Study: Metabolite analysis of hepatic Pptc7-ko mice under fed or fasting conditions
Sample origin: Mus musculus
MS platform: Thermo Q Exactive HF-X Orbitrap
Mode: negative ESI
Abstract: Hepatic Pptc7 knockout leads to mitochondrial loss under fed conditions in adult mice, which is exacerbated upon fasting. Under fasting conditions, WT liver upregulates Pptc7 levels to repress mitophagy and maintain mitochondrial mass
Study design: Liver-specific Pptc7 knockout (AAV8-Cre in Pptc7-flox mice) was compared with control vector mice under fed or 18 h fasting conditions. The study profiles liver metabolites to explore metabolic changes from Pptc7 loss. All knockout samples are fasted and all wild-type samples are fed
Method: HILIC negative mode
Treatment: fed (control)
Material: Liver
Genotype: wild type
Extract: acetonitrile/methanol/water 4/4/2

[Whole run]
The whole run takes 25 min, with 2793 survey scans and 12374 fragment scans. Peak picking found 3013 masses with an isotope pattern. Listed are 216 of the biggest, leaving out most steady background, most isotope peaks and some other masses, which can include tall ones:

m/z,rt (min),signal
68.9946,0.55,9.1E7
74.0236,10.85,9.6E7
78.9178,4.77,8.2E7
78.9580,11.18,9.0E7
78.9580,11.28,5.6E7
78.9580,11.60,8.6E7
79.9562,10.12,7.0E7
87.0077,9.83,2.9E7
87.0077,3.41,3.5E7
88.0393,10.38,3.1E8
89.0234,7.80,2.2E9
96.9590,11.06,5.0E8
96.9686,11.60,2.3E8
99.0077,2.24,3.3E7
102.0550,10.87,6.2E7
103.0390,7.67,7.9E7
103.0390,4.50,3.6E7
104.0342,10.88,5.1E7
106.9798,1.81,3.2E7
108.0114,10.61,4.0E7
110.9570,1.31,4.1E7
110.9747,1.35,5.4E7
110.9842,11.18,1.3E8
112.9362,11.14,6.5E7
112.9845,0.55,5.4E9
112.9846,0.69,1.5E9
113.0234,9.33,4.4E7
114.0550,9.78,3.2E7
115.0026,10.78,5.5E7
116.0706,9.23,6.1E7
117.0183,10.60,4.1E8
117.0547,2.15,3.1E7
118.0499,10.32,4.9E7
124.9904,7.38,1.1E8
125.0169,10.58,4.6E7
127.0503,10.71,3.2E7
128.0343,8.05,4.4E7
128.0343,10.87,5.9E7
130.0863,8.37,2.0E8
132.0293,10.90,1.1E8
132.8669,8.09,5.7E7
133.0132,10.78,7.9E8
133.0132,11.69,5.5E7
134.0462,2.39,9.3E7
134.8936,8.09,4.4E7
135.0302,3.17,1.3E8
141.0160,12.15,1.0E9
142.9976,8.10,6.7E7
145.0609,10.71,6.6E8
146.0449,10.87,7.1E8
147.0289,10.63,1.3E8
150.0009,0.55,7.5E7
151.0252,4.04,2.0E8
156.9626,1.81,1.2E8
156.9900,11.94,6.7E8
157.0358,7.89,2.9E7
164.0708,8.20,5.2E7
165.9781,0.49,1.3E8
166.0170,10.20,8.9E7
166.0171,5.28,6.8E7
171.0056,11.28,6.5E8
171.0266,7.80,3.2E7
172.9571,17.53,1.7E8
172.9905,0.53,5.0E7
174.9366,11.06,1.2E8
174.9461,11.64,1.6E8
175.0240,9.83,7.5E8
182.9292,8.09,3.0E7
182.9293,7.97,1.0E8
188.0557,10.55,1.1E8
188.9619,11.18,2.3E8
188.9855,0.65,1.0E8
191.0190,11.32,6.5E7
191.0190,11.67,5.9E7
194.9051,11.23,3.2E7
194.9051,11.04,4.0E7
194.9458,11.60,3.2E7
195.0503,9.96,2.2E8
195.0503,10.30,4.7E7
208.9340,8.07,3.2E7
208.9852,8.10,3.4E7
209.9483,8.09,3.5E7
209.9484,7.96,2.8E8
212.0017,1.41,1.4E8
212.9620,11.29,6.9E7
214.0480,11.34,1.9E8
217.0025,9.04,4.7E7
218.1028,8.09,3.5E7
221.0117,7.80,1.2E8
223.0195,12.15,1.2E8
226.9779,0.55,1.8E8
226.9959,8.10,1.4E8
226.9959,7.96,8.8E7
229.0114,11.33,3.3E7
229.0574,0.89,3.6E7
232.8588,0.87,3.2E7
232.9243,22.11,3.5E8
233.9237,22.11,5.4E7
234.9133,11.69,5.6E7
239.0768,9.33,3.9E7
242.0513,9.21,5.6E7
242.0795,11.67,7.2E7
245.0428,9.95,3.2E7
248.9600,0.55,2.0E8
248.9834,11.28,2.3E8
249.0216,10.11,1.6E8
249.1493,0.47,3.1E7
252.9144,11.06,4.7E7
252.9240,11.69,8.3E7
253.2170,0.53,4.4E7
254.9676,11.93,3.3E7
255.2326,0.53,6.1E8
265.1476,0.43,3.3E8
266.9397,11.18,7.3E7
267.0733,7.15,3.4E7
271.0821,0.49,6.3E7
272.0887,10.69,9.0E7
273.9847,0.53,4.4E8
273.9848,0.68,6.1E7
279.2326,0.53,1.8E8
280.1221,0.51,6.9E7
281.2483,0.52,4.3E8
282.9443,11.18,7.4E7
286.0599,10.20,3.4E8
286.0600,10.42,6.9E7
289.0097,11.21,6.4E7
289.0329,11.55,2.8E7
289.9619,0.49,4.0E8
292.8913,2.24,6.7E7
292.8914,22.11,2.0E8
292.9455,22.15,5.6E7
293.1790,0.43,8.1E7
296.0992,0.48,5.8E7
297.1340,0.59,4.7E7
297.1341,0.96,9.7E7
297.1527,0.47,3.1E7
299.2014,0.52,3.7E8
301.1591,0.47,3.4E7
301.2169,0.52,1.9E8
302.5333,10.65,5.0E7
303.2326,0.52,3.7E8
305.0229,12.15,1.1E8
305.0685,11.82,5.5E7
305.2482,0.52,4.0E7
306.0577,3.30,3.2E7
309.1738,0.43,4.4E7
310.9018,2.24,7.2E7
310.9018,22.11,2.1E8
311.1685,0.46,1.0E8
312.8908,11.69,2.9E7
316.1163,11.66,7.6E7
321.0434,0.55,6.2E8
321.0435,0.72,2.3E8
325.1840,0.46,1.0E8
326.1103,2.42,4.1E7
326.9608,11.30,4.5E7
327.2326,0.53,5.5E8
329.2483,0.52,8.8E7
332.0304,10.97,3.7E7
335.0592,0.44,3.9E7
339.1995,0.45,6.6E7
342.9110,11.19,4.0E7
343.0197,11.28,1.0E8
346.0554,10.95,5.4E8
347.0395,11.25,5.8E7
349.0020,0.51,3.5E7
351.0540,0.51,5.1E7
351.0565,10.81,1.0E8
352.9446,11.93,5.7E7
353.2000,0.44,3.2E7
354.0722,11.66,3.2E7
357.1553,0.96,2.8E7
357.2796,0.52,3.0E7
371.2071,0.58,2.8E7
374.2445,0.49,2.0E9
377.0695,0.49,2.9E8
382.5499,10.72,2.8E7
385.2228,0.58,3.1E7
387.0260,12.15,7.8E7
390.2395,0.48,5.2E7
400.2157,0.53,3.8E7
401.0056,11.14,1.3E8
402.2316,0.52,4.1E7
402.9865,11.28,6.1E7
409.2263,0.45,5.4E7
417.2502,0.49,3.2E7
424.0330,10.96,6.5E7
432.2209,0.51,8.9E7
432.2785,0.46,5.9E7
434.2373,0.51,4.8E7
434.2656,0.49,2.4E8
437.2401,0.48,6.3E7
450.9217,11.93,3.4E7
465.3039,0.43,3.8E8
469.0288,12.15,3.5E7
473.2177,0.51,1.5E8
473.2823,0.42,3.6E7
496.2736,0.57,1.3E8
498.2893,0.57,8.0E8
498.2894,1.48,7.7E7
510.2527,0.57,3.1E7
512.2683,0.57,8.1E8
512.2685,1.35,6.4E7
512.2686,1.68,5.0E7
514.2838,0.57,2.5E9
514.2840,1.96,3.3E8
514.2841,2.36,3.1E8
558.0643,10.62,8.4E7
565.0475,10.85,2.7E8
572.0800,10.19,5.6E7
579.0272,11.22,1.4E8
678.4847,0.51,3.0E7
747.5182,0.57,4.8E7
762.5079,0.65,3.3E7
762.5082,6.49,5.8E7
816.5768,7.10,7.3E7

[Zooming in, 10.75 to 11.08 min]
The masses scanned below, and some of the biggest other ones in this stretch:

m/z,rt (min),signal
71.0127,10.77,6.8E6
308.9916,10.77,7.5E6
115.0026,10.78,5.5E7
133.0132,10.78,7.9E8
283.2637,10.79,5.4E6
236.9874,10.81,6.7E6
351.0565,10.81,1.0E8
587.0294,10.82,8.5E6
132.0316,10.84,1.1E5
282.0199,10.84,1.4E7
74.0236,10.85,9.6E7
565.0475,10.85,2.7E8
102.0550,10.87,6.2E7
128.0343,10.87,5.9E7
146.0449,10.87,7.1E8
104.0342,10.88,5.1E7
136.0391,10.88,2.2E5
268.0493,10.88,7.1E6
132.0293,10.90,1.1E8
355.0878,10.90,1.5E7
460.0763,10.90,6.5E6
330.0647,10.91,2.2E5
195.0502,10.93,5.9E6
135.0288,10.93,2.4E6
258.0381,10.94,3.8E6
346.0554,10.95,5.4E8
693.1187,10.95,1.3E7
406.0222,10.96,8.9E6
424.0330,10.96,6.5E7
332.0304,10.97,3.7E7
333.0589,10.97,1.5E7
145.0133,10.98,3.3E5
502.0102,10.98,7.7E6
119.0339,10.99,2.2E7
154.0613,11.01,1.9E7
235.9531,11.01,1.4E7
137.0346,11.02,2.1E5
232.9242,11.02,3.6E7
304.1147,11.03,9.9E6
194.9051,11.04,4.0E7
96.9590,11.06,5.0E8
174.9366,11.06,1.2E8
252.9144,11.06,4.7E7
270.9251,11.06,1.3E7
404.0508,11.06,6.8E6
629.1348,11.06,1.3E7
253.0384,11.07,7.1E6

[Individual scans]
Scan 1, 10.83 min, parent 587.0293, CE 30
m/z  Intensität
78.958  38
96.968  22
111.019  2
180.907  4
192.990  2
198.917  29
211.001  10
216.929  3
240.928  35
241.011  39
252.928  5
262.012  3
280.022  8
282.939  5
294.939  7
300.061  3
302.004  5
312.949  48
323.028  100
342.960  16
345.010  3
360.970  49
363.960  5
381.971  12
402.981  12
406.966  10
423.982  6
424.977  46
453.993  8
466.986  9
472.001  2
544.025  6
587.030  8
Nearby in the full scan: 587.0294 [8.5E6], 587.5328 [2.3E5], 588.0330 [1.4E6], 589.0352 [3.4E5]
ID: [M+Na-2H]- of C15H24N2O17P2; probably Uridine diphosphate glucose, O=c1nc(O)ccn1C1OC(COP(=O)(O)OP(=O)(O)OC2OC(CO)C(O)C(O)C2O)C(O)C1O or a near isomer. Likely class: Pyrimidine nucleotides. Another ion of the same compound would help confirm this.
Peaks:
  m/z 78.958 O3P-
  m/z 96.968 H2O4P-
  m/z 381.971 C10H10NO11P2-
  m/z 423.982 C12H12NO12P2-
  m/z 453.993 C13H14NO13P2-
  m/z 587.030 C15H22N2NaO17P2- (precursor)

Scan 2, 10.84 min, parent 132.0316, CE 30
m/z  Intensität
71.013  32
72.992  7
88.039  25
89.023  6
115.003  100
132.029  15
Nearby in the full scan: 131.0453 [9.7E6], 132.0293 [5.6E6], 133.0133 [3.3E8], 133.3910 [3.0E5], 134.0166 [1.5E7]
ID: [M-H]- of C4H7NO4; a weak lead is Aspartic acid, NC(CC(=O)O)C(=O)O or something close to it.
Peaks:
  m/z 71.013 C3H3O2- (CH3NO2 lost)
  m/z 72.992 C2HO3- (C2H5NO lost)
  m/z 88.039 C3H6NO2- (CO2 lost)
  m/z 89.023 C3H5O3- (HNCO lost)
  m/z 115.003 C4H3O4- (NH3 lost)
  m/z 132.029 C4H6NO4- (precursor)
Possible structures for C4H7NO4 [M-H]- (probability):
  0.31 Aspartic acid, NC(CC(=O)O)C(=O)O
  0.07 4-amino-2-hydroxy-4-oxobutanoic acid, NC(=O)CC(O)C(=O)O
  0.62 other

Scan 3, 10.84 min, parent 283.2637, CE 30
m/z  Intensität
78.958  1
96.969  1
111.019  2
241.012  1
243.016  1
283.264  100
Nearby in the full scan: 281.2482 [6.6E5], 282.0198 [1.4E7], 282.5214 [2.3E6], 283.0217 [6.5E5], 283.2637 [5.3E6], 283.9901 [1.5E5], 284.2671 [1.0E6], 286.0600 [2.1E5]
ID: Composition C18H35O2-; not identified further.

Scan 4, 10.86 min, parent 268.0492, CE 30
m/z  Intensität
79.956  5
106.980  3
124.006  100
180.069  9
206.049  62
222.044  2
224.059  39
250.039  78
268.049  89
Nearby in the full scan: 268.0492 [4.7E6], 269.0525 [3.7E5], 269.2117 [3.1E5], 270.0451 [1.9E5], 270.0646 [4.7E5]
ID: Likely O=C(O)CCCC(NCCS(=O)(=O)O)C(=O)O (C8H15NO7S, [M-H]-). Likely class: Carboxylic acids and derivatives.
Peaks:
  m/z 124.006 C2H6NO3S- taurine
  m/z 180.069 C6H14NO3S- (C2O4 lost)
  m/z 206.049 C7H12NO4S- (CH2O3 lost)
  m/z 224.059 C7H14NO5S- (CO2 lost)
  m/z 250.039 C8H12NO6S- (H2O lost)
  m/z 268.049 C8H14NO7S- (precursor)
Possible structures for C8H15NO7S [M-H]- (probability):
  0.84 O=C(O)CCCC(NCCS(=O)(=O)O)C(=O)O
  0.16 other

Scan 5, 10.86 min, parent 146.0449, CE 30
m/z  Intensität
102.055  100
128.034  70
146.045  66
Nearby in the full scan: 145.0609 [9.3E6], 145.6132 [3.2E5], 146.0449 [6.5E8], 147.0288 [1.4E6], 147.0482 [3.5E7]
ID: Likely glutamic acid, NC(CCC(=O)O)C(=O)O (C5H9NO4, [M-H]-). A better scan would help confirm this.
Peaks:
  m/z 102.055 C4H8NO2- (CO2 lost)
  m/z 128.034 C5H6NO3- (H2O lost)
  m/z 146.045 C5H8NO4- (precursor)
Possible structures for C5H9NO4 [M-H]- (probability):
  0.87 glutamic acid, NC(CCC(=O)O)C(=O)O
  0.13 other

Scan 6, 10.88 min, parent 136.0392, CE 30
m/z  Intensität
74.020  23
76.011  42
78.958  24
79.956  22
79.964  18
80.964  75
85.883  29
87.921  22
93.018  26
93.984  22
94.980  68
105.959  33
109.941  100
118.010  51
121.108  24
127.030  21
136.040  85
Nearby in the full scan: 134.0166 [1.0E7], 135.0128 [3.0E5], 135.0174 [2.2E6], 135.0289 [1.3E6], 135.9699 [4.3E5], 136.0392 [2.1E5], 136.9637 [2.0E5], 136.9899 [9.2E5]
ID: Ion formula probably C7H6NO2-. The spectrum may be mixed.

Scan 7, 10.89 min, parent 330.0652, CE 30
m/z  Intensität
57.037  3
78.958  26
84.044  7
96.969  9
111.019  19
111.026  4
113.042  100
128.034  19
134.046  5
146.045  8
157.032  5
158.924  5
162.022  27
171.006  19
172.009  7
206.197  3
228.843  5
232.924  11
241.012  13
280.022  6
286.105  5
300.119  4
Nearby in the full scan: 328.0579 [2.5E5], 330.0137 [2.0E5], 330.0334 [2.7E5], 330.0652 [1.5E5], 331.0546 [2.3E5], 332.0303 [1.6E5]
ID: No formula scored well. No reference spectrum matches. The spectrum may be mixed.

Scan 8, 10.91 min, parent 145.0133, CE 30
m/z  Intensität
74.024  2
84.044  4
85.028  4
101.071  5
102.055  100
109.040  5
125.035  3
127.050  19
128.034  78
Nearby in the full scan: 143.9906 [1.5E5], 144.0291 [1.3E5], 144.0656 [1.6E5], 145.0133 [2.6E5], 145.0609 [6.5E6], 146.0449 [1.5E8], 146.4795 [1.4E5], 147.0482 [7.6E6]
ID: No formula scored well. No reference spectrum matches. The spectrum may be mixed.

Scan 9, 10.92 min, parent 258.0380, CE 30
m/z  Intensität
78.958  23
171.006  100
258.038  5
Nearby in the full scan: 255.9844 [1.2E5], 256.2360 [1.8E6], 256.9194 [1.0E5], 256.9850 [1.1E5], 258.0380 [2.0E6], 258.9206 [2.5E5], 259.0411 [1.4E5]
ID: Tentatively glycero-3-phosphoserine, NC(COP(=O)(O)OCC(O)CO)C(=O)O (C6H14NO8P, [M-H]-). Likely class: Glycerophospholipids.
Peaks:
  m/z 78.958 O3P-
  m/z 171.006 C3H8O6P- (C3H5NO2 lost)
  m/z 258.038 C6H13NO8P- (precursor)
Possible structures for C6H14NO8P [M-H]- (probability):
  0.63 glycero-3-phosphoserine, NC(COP(=O)(O)OCC(O)CO)C(=O)O
  0.05 NC(COP(=O)(O)OC(CO)CO)C(=O)O
  0.32 other

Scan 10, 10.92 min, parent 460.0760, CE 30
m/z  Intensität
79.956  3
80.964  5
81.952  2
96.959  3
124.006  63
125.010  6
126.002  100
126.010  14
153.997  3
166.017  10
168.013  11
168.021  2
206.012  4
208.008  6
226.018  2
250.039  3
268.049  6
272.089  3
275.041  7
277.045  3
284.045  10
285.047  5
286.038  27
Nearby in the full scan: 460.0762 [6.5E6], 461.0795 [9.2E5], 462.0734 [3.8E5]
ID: Ranked ion formulas (unconfirmed): C13H23N3O11PS-, score 0.15. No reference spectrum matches.

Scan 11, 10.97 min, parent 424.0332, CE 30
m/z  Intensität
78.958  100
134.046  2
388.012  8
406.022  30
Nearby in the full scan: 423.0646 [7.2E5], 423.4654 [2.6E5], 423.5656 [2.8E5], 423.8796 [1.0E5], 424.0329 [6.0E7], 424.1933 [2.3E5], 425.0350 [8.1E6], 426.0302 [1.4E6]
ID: Ion C11H15N5O9PS-, likely [M-H]- of C11H16N5O9PS; structure open.
Peaks:
  m/z 78.958 O3P-
  m/z 388.012 C11H11N5O7PS- (2 H2O lost)
  m/z 406.022 C11H13N5O8PS- (H2O lost)
Possible structures for C11H16N5O9PS [M-H]- (probability):
  0.21 Nc1ncnc2c1ncn2C1OC(COP(=O)(O)CS(=O)(=O)O)C(O)C1O
  0.03 Nc1ncnc2c1ncn2C1OC(COS(=O)(=O)CP(=O)(O)O)C(O)C1O (in silico)
  0.76 other

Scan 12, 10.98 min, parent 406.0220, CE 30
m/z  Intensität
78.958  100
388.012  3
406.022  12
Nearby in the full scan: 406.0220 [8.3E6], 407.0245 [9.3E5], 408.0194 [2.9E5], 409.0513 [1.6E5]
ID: Comes out with scan 11, and together they fit one molecule, C11H16N5O9PS, as [M-H]- there and [M-H-H2O]- here. The ion is then C11H13N5O8PS-.
Peaks:
  m/z 78.958 O3P-
  m/z 406.022 C11H13N5O8PS- (precursor)

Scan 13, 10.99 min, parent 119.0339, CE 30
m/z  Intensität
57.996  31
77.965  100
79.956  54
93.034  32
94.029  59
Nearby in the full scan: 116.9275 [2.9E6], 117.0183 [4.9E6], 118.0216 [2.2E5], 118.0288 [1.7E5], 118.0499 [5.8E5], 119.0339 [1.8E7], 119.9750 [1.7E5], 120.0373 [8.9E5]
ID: Composition C4H7O4-; not identified further. A better scan would help confirm this. Much of the strong signal is not assigned to this ion.

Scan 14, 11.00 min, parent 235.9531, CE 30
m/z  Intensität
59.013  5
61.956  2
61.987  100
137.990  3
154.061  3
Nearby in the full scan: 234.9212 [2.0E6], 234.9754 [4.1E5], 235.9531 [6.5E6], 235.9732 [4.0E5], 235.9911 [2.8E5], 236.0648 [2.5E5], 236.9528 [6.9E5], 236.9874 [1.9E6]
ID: Likely inorganic or metal-containing ion. A better scan would help confirm this.

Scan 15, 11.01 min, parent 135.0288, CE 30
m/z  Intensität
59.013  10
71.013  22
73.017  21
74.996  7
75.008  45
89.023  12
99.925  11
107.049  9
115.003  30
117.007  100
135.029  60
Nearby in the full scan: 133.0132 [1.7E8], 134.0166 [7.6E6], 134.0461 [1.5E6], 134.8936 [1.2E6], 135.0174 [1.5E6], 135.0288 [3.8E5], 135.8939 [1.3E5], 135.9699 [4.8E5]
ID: Composition C4H7O5-; not identified further. The spectrum may be mixed.

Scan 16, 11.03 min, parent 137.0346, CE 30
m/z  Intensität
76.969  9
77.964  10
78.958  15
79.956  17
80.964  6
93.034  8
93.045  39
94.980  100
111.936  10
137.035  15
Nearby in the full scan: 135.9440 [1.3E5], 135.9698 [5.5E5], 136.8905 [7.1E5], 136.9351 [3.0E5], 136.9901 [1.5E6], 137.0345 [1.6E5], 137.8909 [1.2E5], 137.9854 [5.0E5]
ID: Composition C6H5N2O2-; not identified further. Possibly formed in the source. The spectrum may be mixed.

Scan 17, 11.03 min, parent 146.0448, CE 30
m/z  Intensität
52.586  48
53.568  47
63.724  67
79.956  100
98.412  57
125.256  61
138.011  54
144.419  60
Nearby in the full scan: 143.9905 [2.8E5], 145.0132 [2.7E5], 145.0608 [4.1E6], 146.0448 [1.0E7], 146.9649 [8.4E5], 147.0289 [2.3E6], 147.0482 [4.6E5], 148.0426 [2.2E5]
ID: Composition C5H8NO4-; not identified further. A better scan would help confirm this. Much of the strong signal is not assigned to this ion.

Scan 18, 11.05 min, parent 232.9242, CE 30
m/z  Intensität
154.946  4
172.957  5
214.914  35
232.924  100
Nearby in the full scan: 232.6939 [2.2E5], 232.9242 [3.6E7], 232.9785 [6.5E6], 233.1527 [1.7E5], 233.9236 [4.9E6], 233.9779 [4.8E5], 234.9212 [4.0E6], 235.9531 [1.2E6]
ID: Likely inorganic or metal-containing ion.

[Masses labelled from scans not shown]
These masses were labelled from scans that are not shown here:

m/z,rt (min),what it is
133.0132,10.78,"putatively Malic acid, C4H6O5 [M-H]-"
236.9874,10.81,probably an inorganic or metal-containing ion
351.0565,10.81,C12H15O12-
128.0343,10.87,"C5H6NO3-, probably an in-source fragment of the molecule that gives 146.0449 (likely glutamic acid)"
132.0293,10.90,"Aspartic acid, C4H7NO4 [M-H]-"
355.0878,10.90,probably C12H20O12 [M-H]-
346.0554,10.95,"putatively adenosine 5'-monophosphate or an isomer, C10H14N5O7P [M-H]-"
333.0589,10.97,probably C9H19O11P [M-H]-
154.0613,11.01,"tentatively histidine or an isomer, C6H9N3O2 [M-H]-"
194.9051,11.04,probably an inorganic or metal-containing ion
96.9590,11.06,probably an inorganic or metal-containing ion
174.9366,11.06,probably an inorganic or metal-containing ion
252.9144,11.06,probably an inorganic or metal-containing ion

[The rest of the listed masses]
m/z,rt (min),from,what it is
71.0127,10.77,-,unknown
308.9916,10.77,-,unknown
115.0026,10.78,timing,probably [M-H-H2O]- of the molecule that gives 133.0132 (putatively Malic acid)
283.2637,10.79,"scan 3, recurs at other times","probably C18H35O2- (perhaps background, or a peak's tail)"
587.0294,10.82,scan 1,"likely Uridine diphosphate glucose or an isomer, C15H24N2O17P2 [M+Na-2H]-"
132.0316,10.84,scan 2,"tentatively Aspartic acid or an isomer, C4H7NO4 [M-H]-"
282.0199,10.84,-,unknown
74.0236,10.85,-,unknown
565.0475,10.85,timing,probably [M-H]- of the molecule that gives 587.0294 (likely Uridine diphosphate glucose or an isomer)
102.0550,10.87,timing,probably an in-source fragment of the molecule that gives 146.0449 (likely glutamic acid)
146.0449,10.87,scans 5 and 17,"likely glutamic acid, C5H9NO4 [M-H]-"
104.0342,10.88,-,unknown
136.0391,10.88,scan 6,tentatively C7H6NO2- (the spectrum may be mixed)
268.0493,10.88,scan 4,"likely O=C(O)CCCC(NCCS(=O)(=O)O)C(=O)O, C8H15NO7S [M-H]-"
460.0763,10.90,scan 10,unknown
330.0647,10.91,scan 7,unknown
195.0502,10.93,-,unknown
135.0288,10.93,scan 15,probably C4H7O5- (the spectrum may be mixed)
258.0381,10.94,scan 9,"tentatively glycero-3-phosphoserine, C6H14NO8P [M-H]-"
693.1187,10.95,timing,probably [2M-H]- of the molecule that gives 346.0554 (putatively adenosine 5'-monophosphate or an isomer)
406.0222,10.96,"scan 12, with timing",probably [M-H-H2O]- of the molecule that gives 424.0330 (C11H16N5O9PS)
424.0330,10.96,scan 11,probably C11H16N5O9PS [M-H]-
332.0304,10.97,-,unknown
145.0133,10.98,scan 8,unknown
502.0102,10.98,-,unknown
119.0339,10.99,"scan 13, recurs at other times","probably C4H7O4- (the spectrum may be mixed) (perhaps background, or a peak's tail)"
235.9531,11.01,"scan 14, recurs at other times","probably an inorganic or metal-containing ion (perhaps background, or a peak's tail)"
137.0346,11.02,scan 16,probably C6H5N2O2- (the spectrum may be mixed)
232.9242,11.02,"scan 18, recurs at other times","probably an inorganic or metal-containing ion (perhaps background, or a peak's tail)"
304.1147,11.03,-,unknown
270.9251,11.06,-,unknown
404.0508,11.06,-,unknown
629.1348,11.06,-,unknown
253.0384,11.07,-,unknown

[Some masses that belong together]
- At 10.78 min, 2 masses probably come from one molecule, putatively Malic acid (C4H6O5): 133.0132 [M-H]- and 115.0026 [M-H-H2O]-.
- At 10.82 min, 2 masses probably come from one molecule, likely Uridine diphosphate glucose or an isomer (C15H24N2O17P2): 587.0294 [M+Na-2H]- and 565.0475 [M-H]-.
- At 10.87 min, 3 masses probably come from one molecule, likely glutamic acid (C5H9NO4): 146.0449 [M-H]-, 102.0550 fragment and 128.0343 fragment.
- At 10.95 min, 2 masses probably come from one molecule, putatively adenosine 5'-monophosphate or an isomer (C10H14N5O7P): 346.0554 [M-H]- and 693.1187 [2M-H]-.
- At 10.96 min, 2 masses probably come from one molecule, C11H16N5O9PS: 424.0330 [M-H]- and 406.0222 [M-H-H2O]-.